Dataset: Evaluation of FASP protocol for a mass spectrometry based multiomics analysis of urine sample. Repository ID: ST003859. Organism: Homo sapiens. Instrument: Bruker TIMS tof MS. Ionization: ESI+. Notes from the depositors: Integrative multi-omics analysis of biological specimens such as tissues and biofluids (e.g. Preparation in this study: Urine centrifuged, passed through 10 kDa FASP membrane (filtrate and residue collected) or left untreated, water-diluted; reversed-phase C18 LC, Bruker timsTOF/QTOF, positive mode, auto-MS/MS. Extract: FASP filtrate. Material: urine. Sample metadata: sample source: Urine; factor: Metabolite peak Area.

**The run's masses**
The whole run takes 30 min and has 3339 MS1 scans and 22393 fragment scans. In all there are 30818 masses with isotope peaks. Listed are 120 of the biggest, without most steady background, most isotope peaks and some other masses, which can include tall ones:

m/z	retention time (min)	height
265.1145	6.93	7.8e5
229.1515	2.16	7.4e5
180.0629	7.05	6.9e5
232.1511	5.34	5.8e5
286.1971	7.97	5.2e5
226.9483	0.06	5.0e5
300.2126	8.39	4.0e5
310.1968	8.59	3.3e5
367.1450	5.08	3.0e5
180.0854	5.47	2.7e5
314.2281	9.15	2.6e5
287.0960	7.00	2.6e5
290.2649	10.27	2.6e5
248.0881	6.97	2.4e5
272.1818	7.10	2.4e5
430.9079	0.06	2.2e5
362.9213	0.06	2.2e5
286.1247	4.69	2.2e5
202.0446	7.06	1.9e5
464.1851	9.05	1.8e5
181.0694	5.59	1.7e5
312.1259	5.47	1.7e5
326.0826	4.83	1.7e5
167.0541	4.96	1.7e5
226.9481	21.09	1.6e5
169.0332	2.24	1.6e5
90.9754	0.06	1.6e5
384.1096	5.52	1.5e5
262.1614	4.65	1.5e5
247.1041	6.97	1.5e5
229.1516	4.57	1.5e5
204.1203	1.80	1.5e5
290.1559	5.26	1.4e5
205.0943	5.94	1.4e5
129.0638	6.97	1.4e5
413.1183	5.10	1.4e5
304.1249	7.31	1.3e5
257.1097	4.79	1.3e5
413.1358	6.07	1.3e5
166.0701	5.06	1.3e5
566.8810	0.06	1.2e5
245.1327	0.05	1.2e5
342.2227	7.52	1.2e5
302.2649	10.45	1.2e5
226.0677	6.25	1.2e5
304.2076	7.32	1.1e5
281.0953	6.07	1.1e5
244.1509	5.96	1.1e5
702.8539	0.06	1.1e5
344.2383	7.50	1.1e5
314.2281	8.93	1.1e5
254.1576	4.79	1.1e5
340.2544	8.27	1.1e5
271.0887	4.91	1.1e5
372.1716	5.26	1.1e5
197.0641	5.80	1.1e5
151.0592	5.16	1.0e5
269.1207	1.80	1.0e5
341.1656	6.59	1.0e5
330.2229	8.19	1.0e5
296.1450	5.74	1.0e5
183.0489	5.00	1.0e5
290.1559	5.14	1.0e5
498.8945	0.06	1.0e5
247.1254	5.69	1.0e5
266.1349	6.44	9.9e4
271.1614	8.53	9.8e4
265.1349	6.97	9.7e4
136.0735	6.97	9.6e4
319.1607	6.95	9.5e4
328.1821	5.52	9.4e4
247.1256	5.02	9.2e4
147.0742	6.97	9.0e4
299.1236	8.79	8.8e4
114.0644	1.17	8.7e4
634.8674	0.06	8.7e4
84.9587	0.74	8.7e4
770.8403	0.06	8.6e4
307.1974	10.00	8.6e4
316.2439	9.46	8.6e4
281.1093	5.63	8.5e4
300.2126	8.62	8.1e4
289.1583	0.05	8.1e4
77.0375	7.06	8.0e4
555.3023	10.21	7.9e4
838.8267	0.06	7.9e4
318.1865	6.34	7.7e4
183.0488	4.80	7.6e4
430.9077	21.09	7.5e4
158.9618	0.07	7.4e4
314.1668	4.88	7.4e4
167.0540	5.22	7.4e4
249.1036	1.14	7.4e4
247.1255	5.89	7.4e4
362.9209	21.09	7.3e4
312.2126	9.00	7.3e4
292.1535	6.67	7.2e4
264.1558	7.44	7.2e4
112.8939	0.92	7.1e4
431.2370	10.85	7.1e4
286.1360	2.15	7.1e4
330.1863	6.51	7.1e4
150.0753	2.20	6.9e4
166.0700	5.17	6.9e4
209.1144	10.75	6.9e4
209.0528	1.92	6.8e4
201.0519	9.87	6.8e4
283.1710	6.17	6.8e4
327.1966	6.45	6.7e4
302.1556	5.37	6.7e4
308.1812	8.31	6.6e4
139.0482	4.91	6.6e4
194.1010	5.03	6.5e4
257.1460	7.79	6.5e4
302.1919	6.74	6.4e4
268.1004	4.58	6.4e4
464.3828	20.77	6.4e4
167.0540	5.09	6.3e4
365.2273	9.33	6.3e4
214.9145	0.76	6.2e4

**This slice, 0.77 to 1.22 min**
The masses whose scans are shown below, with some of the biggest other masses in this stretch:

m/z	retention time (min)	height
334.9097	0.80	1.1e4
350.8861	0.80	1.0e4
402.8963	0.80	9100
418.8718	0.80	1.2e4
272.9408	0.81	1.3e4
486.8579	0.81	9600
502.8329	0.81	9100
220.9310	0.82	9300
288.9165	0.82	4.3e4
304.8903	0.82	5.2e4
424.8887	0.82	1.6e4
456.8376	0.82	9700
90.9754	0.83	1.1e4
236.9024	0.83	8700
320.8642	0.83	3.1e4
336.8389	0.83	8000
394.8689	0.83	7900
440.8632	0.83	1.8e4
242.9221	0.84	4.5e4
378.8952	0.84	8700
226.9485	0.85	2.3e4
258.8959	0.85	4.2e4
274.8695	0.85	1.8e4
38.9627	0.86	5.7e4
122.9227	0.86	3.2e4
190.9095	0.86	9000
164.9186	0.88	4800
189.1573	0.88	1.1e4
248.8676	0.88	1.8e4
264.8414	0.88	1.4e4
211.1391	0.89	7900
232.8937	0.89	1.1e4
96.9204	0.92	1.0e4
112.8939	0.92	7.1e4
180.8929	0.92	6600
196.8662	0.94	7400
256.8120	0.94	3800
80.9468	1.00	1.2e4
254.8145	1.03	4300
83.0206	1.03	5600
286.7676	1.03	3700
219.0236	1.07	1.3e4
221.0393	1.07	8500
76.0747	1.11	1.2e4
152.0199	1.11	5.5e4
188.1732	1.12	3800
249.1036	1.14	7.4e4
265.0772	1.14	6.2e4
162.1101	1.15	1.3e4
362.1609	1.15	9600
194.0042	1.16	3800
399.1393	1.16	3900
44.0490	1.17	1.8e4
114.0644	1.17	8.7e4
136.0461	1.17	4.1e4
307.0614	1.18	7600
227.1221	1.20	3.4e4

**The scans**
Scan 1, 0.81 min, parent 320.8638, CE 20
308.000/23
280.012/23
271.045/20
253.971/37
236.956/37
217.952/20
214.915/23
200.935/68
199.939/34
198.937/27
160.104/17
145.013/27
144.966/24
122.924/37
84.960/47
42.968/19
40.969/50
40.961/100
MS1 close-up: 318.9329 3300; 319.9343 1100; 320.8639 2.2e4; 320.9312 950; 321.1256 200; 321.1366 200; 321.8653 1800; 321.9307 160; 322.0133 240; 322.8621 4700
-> Likely inorganic or metal-containing ion.

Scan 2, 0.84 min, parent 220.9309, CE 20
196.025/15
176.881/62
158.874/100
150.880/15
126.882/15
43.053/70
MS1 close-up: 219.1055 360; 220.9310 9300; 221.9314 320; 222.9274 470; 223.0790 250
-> Likely inorganic or metal-containing ion.

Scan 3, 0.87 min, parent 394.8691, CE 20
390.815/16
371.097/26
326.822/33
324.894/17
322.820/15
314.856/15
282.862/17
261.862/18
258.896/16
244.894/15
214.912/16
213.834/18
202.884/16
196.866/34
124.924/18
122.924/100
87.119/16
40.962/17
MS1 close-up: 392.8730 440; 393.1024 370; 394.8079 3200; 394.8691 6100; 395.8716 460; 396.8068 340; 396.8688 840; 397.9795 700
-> Likely inorganic or metal-containing ion.

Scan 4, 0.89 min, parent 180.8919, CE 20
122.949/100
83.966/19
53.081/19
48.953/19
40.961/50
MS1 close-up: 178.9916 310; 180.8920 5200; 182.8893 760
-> Likely inorganic or metal-containing ion.

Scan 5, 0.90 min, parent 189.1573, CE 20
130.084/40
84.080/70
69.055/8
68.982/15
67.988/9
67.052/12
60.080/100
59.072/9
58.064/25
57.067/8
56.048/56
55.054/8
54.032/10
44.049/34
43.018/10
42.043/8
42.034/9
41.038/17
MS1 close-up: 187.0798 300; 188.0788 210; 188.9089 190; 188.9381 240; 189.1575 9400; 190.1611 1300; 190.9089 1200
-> The ion is C9H21N2O2+.

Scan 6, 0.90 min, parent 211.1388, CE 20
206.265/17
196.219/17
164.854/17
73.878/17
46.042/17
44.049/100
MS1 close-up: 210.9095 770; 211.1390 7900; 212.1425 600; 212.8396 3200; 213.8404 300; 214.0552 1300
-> [M+Na]+ of C9H20N2O2: Nepsilon,nepsilon,nepsilon-trimethyllysine, C[N+](C)(C)CCCCC(N)C(=O)[O-]. Another ion of the same compound would help confirm this.

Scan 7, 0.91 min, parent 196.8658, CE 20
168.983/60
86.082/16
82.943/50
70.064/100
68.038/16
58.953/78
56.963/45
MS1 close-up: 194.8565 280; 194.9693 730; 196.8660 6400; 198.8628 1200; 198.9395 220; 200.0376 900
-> Likely inorganic or metal-containing ion.

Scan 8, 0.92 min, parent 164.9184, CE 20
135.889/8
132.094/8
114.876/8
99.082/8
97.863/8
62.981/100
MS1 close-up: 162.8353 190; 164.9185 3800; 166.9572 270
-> Likely inorganic or metal-containing ion.

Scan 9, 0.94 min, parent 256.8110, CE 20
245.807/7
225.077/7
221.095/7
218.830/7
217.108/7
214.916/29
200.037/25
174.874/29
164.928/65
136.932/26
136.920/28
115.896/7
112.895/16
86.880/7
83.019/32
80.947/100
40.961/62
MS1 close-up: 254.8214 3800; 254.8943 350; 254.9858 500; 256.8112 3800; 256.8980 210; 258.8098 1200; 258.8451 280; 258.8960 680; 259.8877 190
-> Likely inorganic or metal-containing ion.

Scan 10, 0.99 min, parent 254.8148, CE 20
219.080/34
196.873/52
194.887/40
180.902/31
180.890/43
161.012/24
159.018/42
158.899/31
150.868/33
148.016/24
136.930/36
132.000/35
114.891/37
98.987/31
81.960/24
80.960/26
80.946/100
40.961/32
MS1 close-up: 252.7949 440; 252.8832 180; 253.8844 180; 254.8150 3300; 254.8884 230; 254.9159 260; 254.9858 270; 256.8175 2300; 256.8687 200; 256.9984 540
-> Likely inorganic or metal-containing ion.

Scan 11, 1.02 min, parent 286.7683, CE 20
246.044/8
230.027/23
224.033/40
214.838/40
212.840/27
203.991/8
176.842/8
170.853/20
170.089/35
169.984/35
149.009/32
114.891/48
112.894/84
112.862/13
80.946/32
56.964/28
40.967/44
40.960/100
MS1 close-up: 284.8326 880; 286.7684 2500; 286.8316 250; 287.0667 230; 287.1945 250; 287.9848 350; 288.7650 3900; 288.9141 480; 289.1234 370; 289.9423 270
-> Likely inorganic or metal-containing ion.

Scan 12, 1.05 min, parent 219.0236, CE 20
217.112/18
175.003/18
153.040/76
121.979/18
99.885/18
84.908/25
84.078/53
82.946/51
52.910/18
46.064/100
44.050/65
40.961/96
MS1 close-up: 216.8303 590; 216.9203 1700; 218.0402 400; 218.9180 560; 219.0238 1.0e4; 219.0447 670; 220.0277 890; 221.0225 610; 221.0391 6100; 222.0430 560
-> No formula scored well. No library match.

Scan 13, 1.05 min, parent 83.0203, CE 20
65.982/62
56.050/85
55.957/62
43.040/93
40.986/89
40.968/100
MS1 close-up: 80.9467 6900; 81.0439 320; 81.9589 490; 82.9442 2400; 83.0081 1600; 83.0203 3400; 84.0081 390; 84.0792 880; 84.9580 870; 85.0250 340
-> Best ion formula, uncertain: CH4N2NaO+. Another ion of the same compound would help confirm this. Much of the strong signal is not assigned to this ion. The spectrum may be mixed.

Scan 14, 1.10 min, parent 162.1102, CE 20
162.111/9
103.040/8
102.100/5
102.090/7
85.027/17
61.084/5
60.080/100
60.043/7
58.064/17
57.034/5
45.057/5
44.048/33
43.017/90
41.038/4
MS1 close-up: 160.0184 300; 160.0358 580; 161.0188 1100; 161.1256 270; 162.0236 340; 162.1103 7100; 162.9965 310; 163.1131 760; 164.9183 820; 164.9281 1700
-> Assigned product ions: 60.080 C3H10N+, 58.064 C3H8N+, 44.048 C2H6N+, 43.017 C2H3O+. The ion is C7H16NO3+. Class: Organonitrogen compounds.

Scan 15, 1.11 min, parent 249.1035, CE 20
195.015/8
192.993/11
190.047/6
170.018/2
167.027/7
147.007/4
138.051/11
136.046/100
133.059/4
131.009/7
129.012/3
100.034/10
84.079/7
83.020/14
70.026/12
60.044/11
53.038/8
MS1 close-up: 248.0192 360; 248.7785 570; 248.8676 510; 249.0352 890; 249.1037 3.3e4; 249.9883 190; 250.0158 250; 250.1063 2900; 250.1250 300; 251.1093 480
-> Tentatively Creatinine, CN1CC(=O)NC1=N (C4H7N3O, [2M+Na]+). Another ion of the same compound would help confirm this.

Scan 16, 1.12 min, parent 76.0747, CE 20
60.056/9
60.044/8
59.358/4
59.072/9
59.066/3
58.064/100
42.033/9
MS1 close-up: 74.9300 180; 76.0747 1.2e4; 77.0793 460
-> Mass differences fit H2O to 58.064. [M+H]+ of C3H9NO, probably Trimethylamine N-oxide, C[N+](C)(C)[O-].
Possible structures for C3H9NO [M+H]+ (probability):
  Trimethylamine N-oxide, C[N+](C)(C)[O-] (0.86)
  not listed (0.14)

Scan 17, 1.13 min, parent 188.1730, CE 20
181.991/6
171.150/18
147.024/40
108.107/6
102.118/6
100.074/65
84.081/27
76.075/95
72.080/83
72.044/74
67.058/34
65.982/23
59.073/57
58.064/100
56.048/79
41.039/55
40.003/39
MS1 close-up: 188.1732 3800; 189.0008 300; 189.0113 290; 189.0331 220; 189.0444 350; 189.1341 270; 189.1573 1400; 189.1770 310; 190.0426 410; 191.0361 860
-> Best ion formula, uncertain: C9H22N3O+. A better scan would help confirm this.
Possible structures for C9H21N3O [M+H]+ (probability):
  N1-Acetylspermidine, CC(=O)NCCCNCCCCN (0.12)
  N8-Acetylspermidine, CC(=O)NCCCCNCCCN (0.03)
  not listed (0.85)

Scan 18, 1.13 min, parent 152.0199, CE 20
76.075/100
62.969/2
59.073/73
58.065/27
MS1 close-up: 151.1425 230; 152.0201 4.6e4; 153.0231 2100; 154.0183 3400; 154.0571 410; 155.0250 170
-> Appears at about the same time as scan 15, and together they fit one molecule, C4H7N3O, as [2M+Na]+ there and [M+K]+ here. So this ion is probably C4H7KN3O+.

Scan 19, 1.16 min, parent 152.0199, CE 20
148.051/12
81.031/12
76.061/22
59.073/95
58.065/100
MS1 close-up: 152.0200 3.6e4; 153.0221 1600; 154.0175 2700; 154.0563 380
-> Elutes with scan 15, and the two masses fit one molecule, C4H7N3O, as [2M+Na]+ there and [M+K]+ here. Without that clue: Candidate ion formulas, none certain: C4H10NOS2+ 0.12. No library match.

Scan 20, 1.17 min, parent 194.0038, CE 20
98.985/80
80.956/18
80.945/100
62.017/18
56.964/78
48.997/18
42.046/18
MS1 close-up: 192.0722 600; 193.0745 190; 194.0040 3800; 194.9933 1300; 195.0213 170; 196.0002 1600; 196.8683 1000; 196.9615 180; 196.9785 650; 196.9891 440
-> Likely inorganic or metal-containing ion.

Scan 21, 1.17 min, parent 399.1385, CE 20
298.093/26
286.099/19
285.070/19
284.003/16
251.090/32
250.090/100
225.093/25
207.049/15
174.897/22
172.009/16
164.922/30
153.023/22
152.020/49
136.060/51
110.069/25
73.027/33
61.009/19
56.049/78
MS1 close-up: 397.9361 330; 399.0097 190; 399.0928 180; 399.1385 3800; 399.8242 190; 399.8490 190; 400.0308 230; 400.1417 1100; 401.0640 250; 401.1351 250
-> Best ion formula, uncertain: C15H23N6O5S+. Class: 5'-deoxyribonucleosides. A better scan would help confirm this.

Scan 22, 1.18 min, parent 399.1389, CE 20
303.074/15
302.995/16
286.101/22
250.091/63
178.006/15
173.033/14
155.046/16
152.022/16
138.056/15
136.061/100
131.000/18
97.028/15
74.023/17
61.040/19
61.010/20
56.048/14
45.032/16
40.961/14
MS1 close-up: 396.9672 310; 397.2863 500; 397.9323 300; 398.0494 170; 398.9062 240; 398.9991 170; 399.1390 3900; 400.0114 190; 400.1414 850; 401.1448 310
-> Fragments: 74.023 C2H4NO2+, 61.010 C2H5S+. Best ion formula, uncertain: C15H23N6O5S+.

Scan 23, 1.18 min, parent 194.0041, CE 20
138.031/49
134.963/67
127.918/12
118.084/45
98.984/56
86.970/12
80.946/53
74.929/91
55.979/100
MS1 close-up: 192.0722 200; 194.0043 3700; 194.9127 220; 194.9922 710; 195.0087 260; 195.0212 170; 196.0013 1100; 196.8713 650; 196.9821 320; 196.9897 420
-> Likely inorganic or metal-containing ion.

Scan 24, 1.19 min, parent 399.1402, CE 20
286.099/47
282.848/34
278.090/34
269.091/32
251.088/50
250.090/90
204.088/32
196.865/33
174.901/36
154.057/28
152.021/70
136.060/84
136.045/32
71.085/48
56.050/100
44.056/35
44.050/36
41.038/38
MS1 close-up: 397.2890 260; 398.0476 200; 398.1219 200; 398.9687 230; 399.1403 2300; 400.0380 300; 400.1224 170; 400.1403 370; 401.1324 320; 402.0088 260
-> Best ion formula, uncertain: C15H23N6O5S+. A better scan would help confirm this.

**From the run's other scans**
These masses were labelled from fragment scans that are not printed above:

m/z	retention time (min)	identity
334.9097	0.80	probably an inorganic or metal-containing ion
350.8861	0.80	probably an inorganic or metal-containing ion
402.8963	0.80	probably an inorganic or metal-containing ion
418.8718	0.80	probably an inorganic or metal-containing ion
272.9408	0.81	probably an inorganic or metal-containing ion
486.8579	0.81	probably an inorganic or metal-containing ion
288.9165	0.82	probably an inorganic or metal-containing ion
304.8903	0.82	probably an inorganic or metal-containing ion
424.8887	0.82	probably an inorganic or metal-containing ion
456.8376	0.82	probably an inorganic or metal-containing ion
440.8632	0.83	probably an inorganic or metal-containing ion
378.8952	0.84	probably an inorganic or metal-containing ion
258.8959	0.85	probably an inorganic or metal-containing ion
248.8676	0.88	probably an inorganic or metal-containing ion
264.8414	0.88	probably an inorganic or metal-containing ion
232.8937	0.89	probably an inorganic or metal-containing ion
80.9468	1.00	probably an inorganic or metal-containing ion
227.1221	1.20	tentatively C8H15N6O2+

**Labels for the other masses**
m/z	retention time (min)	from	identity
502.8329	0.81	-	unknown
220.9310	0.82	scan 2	probably an inorganic or metal-containing ion
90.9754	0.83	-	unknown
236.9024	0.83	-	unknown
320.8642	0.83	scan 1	probably an inorganic or metal-containing ion
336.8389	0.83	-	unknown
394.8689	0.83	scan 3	probably an inorganic or metal-containing ion
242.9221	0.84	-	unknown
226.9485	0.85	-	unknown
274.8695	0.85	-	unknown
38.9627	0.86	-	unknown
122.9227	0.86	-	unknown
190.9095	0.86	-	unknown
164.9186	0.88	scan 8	probably an inorganic or metal-containing ion
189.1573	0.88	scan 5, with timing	probably [M+H]+ of the molecule that gives 211.1391 (likely Nepsilon,nepsilon,nepsilon-trimethyllysine)
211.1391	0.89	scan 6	likely Nepsilon,nepsilon,nepsilon-trimethyllysine, C9H20N2O2 [M+Na]+
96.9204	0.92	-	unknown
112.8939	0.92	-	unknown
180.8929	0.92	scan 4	probably an inorganic or metal-containing ion
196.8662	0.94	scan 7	probably an inorganic or metal-containing ion
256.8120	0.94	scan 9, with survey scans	probably an isotope peak of 254.8145
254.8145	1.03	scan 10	probably an inorganic or metal-containing ion
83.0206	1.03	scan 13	tentatively CH4N2NaO+ (the spectrum may be mixed)
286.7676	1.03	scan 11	probably an inorganic or metal-containing ion
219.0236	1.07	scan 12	unknown
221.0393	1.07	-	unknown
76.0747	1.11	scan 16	likely Trimethylamine N-oxide, C3H9NO [M+H]+
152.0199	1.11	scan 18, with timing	probably [M+K]+ of the molecule that gives 249.1036 (tentatively Creatinine)
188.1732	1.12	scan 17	tentatively C9H22N3O+
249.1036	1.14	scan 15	tentatively Creatinine, C4H7N3O [2M+Na]+
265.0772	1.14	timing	probably [2M+K]+ of the molecule that gives 249.1036 (tentatively Creatinine)
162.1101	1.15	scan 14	C7H16NO3+
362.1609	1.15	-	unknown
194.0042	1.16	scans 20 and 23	probably an inorganic or metal-containing ion
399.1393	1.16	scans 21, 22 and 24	tentatively C15H23N6O5S+
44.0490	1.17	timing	probably an in-source fragment of the molecule that gives 162.1101 (C7H16NO3+)
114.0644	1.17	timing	probably [M+H]+ of the molecule that gives 249.1036 (tentatively Creatinine)
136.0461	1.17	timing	probably [M+Na]+ of the molecule that gives 249.1036 (tentatively Creatinine)
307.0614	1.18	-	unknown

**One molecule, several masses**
- At 0.89 min, 2 masses probably come from one molecule, likely Nepsilon,nepsilon,nepsilon-trimethyllysine (C9H20N2O2): 211.1391 [M+Na]+ and 189.1573 [M+H]+.
- At 1.14 min, 5 masses probably come from one molecule, tentatively Creatinine (C4H7N3O): 249.1036 [2M+Na]+, 114.0644 [M+H]+, 136.0461 [M+Na]+, 152.0199 [M+K]+ and 265.0772 [2M+K]+.